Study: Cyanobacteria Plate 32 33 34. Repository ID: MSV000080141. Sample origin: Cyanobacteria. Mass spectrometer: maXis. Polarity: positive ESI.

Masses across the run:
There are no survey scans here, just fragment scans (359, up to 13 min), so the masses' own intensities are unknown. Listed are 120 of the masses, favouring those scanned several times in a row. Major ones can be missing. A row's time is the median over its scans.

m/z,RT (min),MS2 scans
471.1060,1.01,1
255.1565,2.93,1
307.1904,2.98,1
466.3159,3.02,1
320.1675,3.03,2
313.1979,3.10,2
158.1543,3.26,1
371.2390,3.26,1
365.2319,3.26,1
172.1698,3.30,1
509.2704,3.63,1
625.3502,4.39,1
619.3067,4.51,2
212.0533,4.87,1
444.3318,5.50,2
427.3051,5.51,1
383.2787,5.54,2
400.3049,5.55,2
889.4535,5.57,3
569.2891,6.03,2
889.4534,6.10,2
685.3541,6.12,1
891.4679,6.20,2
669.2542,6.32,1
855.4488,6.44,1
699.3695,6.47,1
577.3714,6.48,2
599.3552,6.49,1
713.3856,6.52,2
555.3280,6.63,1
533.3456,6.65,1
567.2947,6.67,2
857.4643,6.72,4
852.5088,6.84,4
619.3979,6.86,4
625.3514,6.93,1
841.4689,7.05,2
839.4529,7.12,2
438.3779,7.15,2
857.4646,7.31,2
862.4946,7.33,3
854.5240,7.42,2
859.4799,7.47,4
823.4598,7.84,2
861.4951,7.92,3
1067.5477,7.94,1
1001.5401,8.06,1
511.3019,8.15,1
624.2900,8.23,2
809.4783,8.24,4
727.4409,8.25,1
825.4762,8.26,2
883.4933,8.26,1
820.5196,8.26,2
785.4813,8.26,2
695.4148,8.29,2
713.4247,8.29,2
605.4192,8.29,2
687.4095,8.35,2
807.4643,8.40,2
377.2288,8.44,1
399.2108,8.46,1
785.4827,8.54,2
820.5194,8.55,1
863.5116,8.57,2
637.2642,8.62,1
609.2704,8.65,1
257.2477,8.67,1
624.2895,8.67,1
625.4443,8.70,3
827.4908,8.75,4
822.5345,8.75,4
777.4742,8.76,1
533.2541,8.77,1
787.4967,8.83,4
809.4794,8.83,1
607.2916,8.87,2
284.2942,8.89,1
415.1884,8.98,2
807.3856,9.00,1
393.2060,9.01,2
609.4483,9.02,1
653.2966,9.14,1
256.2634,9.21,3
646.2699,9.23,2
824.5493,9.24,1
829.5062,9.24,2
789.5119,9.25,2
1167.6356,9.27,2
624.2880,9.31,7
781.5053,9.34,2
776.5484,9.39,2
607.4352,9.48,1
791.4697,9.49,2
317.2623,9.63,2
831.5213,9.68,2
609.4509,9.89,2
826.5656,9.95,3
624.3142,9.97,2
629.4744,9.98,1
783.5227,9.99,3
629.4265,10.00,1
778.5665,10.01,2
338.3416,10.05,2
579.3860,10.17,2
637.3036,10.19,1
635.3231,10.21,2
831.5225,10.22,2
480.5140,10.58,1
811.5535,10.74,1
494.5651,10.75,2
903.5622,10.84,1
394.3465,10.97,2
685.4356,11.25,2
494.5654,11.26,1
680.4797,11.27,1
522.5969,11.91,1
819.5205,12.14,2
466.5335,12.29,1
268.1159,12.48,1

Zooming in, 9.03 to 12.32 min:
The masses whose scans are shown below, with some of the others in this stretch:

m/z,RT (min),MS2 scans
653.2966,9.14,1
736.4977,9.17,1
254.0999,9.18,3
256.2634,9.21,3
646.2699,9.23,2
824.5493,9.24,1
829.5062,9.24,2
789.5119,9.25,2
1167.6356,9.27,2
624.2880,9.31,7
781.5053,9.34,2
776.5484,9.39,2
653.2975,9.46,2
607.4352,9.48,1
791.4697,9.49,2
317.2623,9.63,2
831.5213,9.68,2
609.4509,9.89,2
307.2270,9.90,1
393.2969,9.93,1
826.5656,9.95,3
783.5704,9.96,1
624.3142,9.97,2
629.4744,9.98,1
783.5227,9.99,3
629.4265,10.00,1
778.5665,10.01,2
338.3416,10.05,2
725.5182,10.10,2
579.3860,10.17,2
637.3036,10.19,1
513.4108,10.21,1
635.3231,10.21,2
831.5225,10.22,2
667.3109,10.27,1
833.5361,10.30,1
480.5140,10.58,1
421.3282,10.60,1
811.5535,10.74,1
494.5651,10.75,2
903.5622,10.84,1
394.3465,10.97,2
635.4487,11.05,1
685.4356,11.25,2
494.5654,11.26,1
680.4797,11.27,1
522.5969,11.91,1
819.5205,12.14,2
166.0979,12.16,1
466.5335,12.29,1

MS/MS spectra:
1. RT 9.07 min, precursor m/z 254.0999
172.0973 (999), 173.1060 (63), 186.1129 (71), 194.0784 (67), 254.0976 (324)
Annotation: Ion C10H17NNaO5+, likely [M+Na]+ of C10H17NO5; structure open. Likely class: Carboxylic acids and derivatives.
Chance of each structure for C10H17NO5 [M+Na]+:
  2-[acetyl(2-acetyloxyethyl)amino]ethyl acetate, CC(=O)OCCN(CCOC(C)=O)C(C)=O: 0.42
  (2-acetamido-3-acetyloxybutyl) acetate, CC(=O)NC(COC(C)=O)C(C)OC(C)=O: 0.04
  CC(=O)OCC(COC(C)=O)N(C)C(C)=O (in silico): 0.03
  other: 0.51
Peak assignments:
  254.0976 C10H17NNaO5+ precursor
  194.0784 C8H13NNaO3+ (loss of C2H4O2)
  186.1129 C9H16NO3+ (loss of CHNaO2)
  172.0973 C8H14NO3+ (loss of C2H3NaO2)

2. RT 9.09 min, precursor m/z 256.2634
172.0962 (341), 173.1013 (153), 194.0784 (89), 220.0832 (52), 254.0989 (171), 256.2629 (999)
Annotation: Ion formula probably C16H34NO+.

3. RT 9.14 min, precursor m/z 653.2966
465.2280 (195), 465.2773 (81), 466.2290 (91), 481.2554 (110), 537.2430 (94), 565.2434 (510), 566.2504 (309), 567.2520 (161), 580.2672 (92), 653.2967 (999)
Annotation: Not annotated.

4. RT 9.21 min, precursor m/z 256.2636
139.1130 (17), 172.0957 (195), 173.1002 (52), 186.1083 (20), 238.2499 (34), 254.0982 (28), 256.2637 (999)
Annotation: Ion formula probably C16H34NO+.

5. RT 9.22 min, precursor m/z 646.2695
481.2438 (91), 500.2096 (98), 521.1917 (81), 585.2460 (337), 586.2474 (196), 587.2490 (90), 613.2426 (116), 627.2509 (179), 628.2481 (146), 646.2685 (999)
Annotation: Neutral losses: C2H4O2 to 586.2474, C6H10O4 to 500.2096.

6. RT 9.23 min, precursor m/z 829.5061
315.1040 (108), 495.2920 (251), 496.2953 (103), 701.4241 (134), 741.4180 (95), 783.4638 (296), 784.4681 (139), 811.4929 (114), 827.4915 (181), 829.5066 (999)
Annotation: Neutral losses: H2O to 811.4929, C2H6O to 783.4638.

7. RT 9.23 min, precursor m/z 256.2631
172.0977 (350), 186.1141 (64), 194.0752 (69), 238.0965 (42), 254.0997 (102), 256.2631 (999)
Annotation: Ion formula probably C16H34NO+.

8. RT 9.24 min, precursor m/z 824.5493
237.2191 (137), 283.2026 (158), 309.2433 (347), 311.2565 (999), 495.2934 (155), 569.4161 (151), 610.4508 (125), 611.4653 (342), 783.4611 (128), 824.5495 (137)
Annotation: No annotation.

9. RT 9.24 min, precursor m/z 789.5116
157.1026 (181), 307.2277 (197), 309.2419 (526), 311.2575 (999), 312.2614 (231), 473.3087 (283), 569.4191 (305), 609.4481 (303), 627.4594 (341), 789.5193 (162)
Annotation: Neutral losses: C6H10O5 to 627.4594, C6H12O6 to 609.4481.

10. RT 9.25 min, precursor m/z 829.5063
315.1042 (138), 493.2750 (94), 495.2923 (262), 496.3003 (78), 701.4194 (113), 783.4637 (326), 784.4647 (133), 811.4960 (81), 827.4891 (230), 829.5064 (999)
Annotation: Neutral losses: H2O to 811.4960, C2H6O to 783.4637.

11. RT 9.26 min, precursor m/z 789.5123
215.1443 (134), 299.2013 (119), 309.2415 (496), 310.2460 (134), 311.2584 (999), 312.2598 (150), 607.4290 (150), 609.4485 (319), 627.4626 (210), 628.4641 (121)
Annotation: Neutral losses: C6H12O6 to 609.4485.

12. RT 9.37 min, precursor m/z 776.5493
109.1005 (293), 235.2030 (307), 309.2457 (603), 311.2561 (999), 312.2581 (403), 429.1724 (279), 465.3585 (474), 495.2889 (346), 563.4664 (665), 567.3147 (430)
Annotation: By mass alone: 109.1005 C8H13+.

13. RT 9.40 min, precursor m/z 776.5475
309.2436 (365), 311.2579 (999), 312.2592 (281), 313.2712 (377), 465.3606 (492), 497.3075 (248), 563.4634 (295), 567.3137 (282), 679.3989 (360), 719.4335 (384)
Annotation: No confident match or formula.

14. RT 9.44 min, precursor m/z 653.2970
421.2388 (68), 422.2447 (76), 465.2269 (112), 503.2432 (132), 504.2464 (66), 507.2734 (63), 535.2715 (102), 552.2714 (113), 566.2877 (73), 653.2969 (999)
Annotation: Ion C37H41N4O7+, likely [M+H]+ of C37H40N4O7; structure open.

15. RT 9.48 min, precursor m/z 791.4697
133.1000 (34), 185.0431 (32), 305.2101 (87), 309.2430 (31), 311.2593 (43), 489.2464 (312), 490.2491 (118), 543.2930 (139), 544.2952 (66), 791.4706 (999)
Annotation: Not annotated.

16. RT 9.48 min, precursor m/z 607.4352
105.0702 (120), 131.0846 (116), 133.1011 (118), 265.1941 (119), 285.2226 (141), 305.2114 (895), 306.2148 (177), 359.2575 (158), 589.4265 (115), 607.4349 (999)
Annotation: Ion formula probably C39H59O5+.
Peak assignments:
  607.4349 C39H59O5+ precursor
  589.4265 C39H57O4+ (loss of H2O)
  359.2575 C23H35O3+
  305.2114 C19H29O3+
  285.2226 C20H29O+
  265.1941 C20H25+
  133.1011 C10H13+
  131.0846 C10H11+
  105.0702 C8H9+

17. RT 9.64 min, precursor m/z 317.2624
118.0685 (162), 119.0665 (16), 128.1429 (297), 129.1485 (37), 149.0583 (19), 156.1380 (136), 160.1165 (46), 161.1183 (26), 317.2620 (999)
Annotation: Ion formula probably C17H37N2OS+.
Chance of each structure for C17H36N2OS [M+H]+:
  CCCCN(CCCC)SC(=O)N(CCCC)CCCC (in silico): 0.19
  other: 0.81
Peak assignments:
  317.2620 C17H37N2OS+ precursor
  156.1380 C9H18NO+
  128.1429 C8H18N+
  118.0685 C5H12NS+

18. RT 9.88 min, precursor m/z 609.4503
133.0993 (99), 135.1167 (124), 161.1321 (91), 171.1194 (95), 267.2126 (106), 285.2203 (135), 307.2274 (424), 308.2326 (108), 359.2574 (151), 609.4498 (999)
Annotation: Ion formula probably C39H61O5+.
Peak assignments:
  609.4498 C39H61O5+ precursor
  359.2574 C23H35O3+
  307.2274 C19H31O3+
  285.2203 C20H29O+
  161.1321 C12H17+
  135.1167 C10H15+

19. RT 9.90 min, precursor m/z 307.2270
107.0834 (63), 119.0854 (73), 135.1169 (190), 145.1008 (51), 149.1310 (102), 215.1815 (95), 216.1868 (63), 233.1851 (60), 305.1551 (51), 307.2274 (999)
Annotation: Ion formula C19H31O3+; adduct and structure open. This scan alone may not settle the call.

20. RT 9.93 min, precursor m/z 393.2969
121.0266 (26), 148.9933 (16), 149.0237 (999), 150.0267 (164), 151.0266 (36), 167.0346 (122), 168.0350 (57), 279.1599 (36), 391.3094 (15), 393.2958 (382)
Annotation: Ion C22H42NaO4+, likely [M+Na]+ of C22H42O4; structure open.

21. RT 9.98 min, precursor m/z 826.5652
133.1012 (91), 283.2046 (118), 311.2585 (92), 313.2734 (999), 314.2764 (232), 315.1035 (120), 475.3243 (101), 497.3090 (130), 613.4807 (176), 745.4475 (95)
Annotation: By mass alone: 133.1012 C10H13+.

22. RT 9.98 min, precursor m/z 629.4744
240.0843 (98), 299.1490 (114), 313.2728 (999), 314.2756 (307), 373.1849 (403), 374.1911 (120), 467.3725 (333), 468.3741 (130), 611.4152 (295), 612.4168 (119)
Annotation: Unassigned.

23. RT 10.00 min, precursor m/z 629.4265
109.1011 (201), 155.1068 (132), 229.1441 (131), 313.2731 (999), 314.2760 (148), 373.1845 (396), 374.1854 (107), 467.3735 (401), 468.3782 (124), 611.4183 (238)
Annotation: Ion formula probably C34H61O10+.
Peak assignments:
  611.4183 C34H59O9+ (loss of H2O)
  467.3735 C28H51O5+
  373.1845 C18H29O8+
  313.2731 C19H37O3+
  229.1441 C12H21O4+
  155.1068 C9H15O2+
  109.1011 C8H13+

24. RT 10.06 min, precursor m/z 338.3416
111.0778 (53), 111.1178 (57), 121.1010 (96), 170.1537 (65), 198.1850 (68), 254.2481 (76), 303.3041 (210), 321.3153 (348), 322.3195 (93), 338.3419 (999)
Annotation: Tentatively the lipid FA 22:1 amide (C22H43NO, [M+H]+).
Peak assignments:
  338.3419 C22H44NO+ precursor
  321.3153 C22H41O+ (loss of NH3)
  303.3041 C22H39+ (loss of H2O + NH3)
  254.2481 C16H32NO+ (loss of C6H12)
  198.1850 C12H24NO+
  170.1537 C10H20NO+
  121.1010 C9H13+
  111.1178 C8H15+

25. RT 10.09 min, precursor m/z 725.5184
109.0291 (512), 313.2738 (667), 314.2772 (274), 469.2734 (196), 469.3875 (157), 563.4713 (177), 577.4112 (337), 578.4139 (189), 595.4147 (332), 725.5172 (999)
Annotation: By mass alone: 109.0291 C6H5O2+.

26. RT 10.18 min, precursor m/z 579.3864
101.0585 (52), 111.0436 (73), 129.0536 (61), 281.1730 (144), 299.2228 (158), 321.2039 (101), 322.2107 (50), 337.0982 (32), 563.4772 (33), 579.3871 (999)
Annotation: Ion C31H56NaO8+, likely [M+Na]+ of C31H56O8; structure open.
Peak assignments:
  579.3871 C31H56NaO8+ precursor
  299.2228 C17H31O4+
  129.0536 C6H9O3+
  111.0436 C6H7O2+

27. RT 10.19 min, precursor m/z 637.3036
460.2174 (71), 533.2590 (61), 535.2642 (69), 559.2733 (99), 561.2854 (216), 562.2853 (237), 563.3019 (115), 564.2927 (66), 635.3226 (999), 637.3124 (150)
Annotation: Ion formula probably C37H41N4O6+.

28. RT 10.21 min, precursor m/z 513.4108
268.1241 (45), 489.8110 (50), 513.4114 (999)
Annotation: Ion formula probably C28H58NaO6+. This ion alone may not settle the call.

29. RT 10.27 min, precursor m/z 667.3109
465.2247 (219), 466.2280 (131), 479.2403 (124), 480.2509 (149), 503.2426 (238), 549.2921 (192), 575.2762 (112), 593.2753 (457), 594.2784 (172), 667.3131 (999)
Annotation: Ion formula probably C36H44N4NaO7+.

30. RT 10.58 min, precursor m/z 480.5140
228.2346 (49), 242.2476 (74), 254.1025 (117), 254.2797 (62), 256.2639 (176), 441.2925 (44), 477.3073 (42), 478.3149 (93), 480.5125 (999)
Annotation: Ion formula probably C32H66NO+.

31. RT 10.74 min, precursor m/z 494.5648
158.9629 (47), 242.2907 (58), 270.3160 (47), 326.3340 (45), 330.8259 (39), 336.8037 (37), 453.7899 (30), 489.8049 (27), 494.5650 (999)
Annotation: Ion formula probably C34H72N+. This scan alone may not settle the call.

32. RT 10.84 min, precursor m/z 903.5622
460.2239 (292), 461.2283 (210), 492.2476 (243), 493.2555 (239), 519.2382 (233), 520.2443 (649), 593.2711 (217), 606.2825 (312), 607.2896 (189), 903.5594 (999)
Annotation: Ion formula probably C55H75N4O7+. This scan alone may not settle the call.
Peak assignments:
  903.5594 C55H75N4O7+ precursor
  607.2896 C36H39N4O5+
  606.2825 C38H40NO6+
  492.2476 C28H34N3O5+

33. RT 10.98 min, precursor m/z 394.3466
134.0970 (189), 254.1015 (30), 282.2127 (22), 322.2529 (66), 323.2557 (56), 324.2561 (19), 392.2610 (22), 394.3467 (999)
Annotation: [M+H]+ of C28H43N; best candidate, uncertain: DODPA, CC(C)(C)CC(C)(C)c1ccc(Nc2ccc(C(C)(C)CC(C)(C)C)cc2)cc1. This scan alone may not settle the call.
Chance of each structure for C28H43N [M+H]+:
  DODPA, CC(C)(C)CC(C)(C)c1ccc(Nc2ccc(C(C)(C)CC(C)(C)C)cc2)cc1: 0.67
  CCC(C)CC(C)(C)c1ccc(Nc2ccc(C(C)(C)CC(C)(C)C)cc2)cc1: 0.06
  other: 0.27
Peak assignments:
  394.3467 C28H44N+ precursor
  322.2529 C23H32N+ (loss of C5H12)
  134.0970 C9H12N+

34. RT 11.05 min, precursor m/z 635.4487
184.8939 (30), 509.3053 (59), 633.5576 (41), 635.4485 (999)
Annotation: Ion formula C35H64NaO8+; adduct and structure open. This scan alone may not settle the call.

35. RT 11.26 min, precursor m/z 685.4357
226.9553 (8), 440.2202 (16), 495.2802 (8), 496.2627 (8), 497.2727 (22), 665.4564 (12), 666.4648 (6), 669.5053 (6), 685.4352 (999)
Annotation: Ion formula probably C42H63NaO4P+. This ion alone may not settle the call.

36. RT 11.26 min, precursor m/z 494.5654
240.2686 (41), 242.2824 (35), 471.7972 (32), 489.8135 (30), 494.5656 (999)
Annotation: Ion formula C34H72N+; adduct and structure open.
Peak assignments:
  494.5656 C34H72N+ precursor
  242.2824 C16H36N+
  240.2686 C16H34N+

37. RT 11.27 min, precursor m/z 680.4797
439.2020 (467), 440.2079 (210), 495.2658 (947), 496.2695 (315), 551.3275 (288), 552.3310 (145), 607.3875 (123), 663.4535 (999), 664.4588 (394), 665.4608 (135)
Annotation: [M+NH4]+ of C42H63O4P, probably Tris(2,4-di-tert-butylphenyl)phosphate, CC(C)(C)c1ccc(OP(=O)(Oc2ccc(C(C)(C)C)cc2C(C)(C)C)Oc2ccc(C(C)(C)C)cc2C(C)(C)C)c(C(C)(C)C)c1. Likely class: Organic phosphoric acids and derivatives.
Chance of each structure for C42H63O4P [M+NH4]+:
  Tris(2,4-di-tert-butylphenyl)phosphate, CC(C)(C)c1ccc(OP(=O)(Oc2ccc(C(C)(C)C)cc2C(C)(C)C)Oc2ccc(C(C)(C)C)cc2C(C)(C)C)c(C(C)(C)C)c1: 0.84
  other: 0.16
Peak assignments:
  663.4535 C42H64O4P+ (loss of NH3)
  607.3875 C38H56O4P+ (loss of C4H11N)
  551.3275 C34H48O4P+
  495.2658 C30H40O4P+
  439.2020 C26H32O4P+

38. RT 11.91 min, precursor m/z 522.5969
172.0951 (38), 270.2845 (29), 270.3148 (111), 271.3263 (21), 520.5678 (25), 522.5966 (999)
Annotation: Ion formula C36H76N+; adduct and structure open.

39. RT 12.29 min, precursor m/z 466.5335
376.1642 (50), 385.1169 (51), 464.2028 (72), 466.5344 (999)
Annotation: Ion formula probably C32H68N+. This scan alone may not settle the call.

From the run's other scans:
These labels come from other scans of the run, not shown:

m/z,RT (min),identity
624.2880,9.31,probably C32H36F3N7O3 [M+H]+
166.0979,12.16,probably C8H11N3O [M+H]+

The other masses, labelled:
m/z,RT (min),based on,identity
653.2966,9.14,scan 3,unassigned
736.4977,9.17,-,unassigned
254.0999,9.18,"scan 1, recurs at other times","probably C10H17NO5 [M+Na]+ (perhaps background, or a peak's tail)"
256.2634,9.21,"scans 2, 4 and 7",tentatively C16H34NO+
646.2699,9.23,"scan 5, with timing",probably [M+Na]+ of the molecule that gives 624.2880 (C32H36F3N7O3)
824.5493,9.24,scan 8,unassigned
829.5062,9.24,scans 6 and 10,unassigned
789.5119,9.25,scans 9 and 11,unassigned
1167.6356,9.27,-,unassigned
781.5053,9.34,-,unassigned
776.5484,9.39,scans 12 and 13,unassigned
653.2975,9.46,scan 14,probably C37H40N4O7 [M+H]+
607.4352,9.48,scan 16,tentatively C39H59O5+
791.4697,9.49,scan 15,unassigned
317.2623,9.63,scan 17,tentatively C17H37N2OS+
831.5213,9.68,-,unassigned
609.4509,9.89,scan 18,tentatively C39H61O5+
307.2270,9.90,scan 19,probably C19H31O3+
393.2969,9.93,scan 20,probably C22H42O4 [M+Na]+
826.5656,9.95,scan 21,unassigned
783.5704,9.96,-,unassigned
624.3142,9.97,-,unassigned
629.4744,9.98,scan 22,unassigned
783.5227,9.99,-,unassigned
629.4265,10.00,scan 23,tentatively C34H61O10+
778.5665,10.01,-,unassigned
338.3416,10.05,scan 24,"tentatively FA 22:1 amide, C22H43NO [M+H]+, usually a lab contaminant"
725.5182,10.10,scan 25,unassigned
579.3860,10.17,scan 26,probably C31H56O8 [M+Na]+
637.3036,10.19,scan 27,tentatively C37H41N4O6+
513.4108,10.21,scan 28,tentatively C28H58NaO6+
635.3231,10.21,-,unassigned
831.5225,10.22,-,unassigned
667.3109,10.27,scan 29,tentatively C36H44N4NaO7+
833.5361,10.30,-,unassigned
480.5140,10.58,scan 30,tentatively C32H66NO+
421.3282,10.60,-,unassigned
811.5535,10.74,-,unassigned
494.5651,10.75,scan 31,tentatively C34H72N+
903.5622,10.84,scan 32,tentatively C55H75N4O7+
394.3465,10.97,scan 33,"tentatively DODPA, C28H43N [M+H]+, usually a lab contaminant"
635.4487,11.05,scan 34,probably C35H64NaO8+
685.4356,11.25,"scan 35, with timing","probably [M+Na]+ of the molecule that gives 680.4797 (likely Tris(2,4-di-tert-butylphenyl)phosphate), usually a lab contaminant"
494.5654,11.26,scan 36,C34H72N+
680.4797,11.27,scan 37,"likely Tris(2,4-di-tert-butylphenyl)phosphate, C42H63O4P [M+NH4]+, usually a lab contaminant"
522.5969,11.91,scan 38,probably C36H76N+
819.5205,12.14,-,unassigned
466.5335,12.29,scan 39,tentatively C32H68N+

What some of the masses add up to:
- At 9.31 min, 2 masses probably come from one molecule, C32H36F3N7O3: 624.2880 [M+H]+ and 646.2699 [M+Na]+.
- At 11.27 min, 2 masses probably come from one molecule, likely Tris(2,4-di-tert-butylphenyl)phosphate (C42H63O4P), usually a lab contaminant: 680.4797 [M+NH4]+ and 685.4356 [M+Na]+.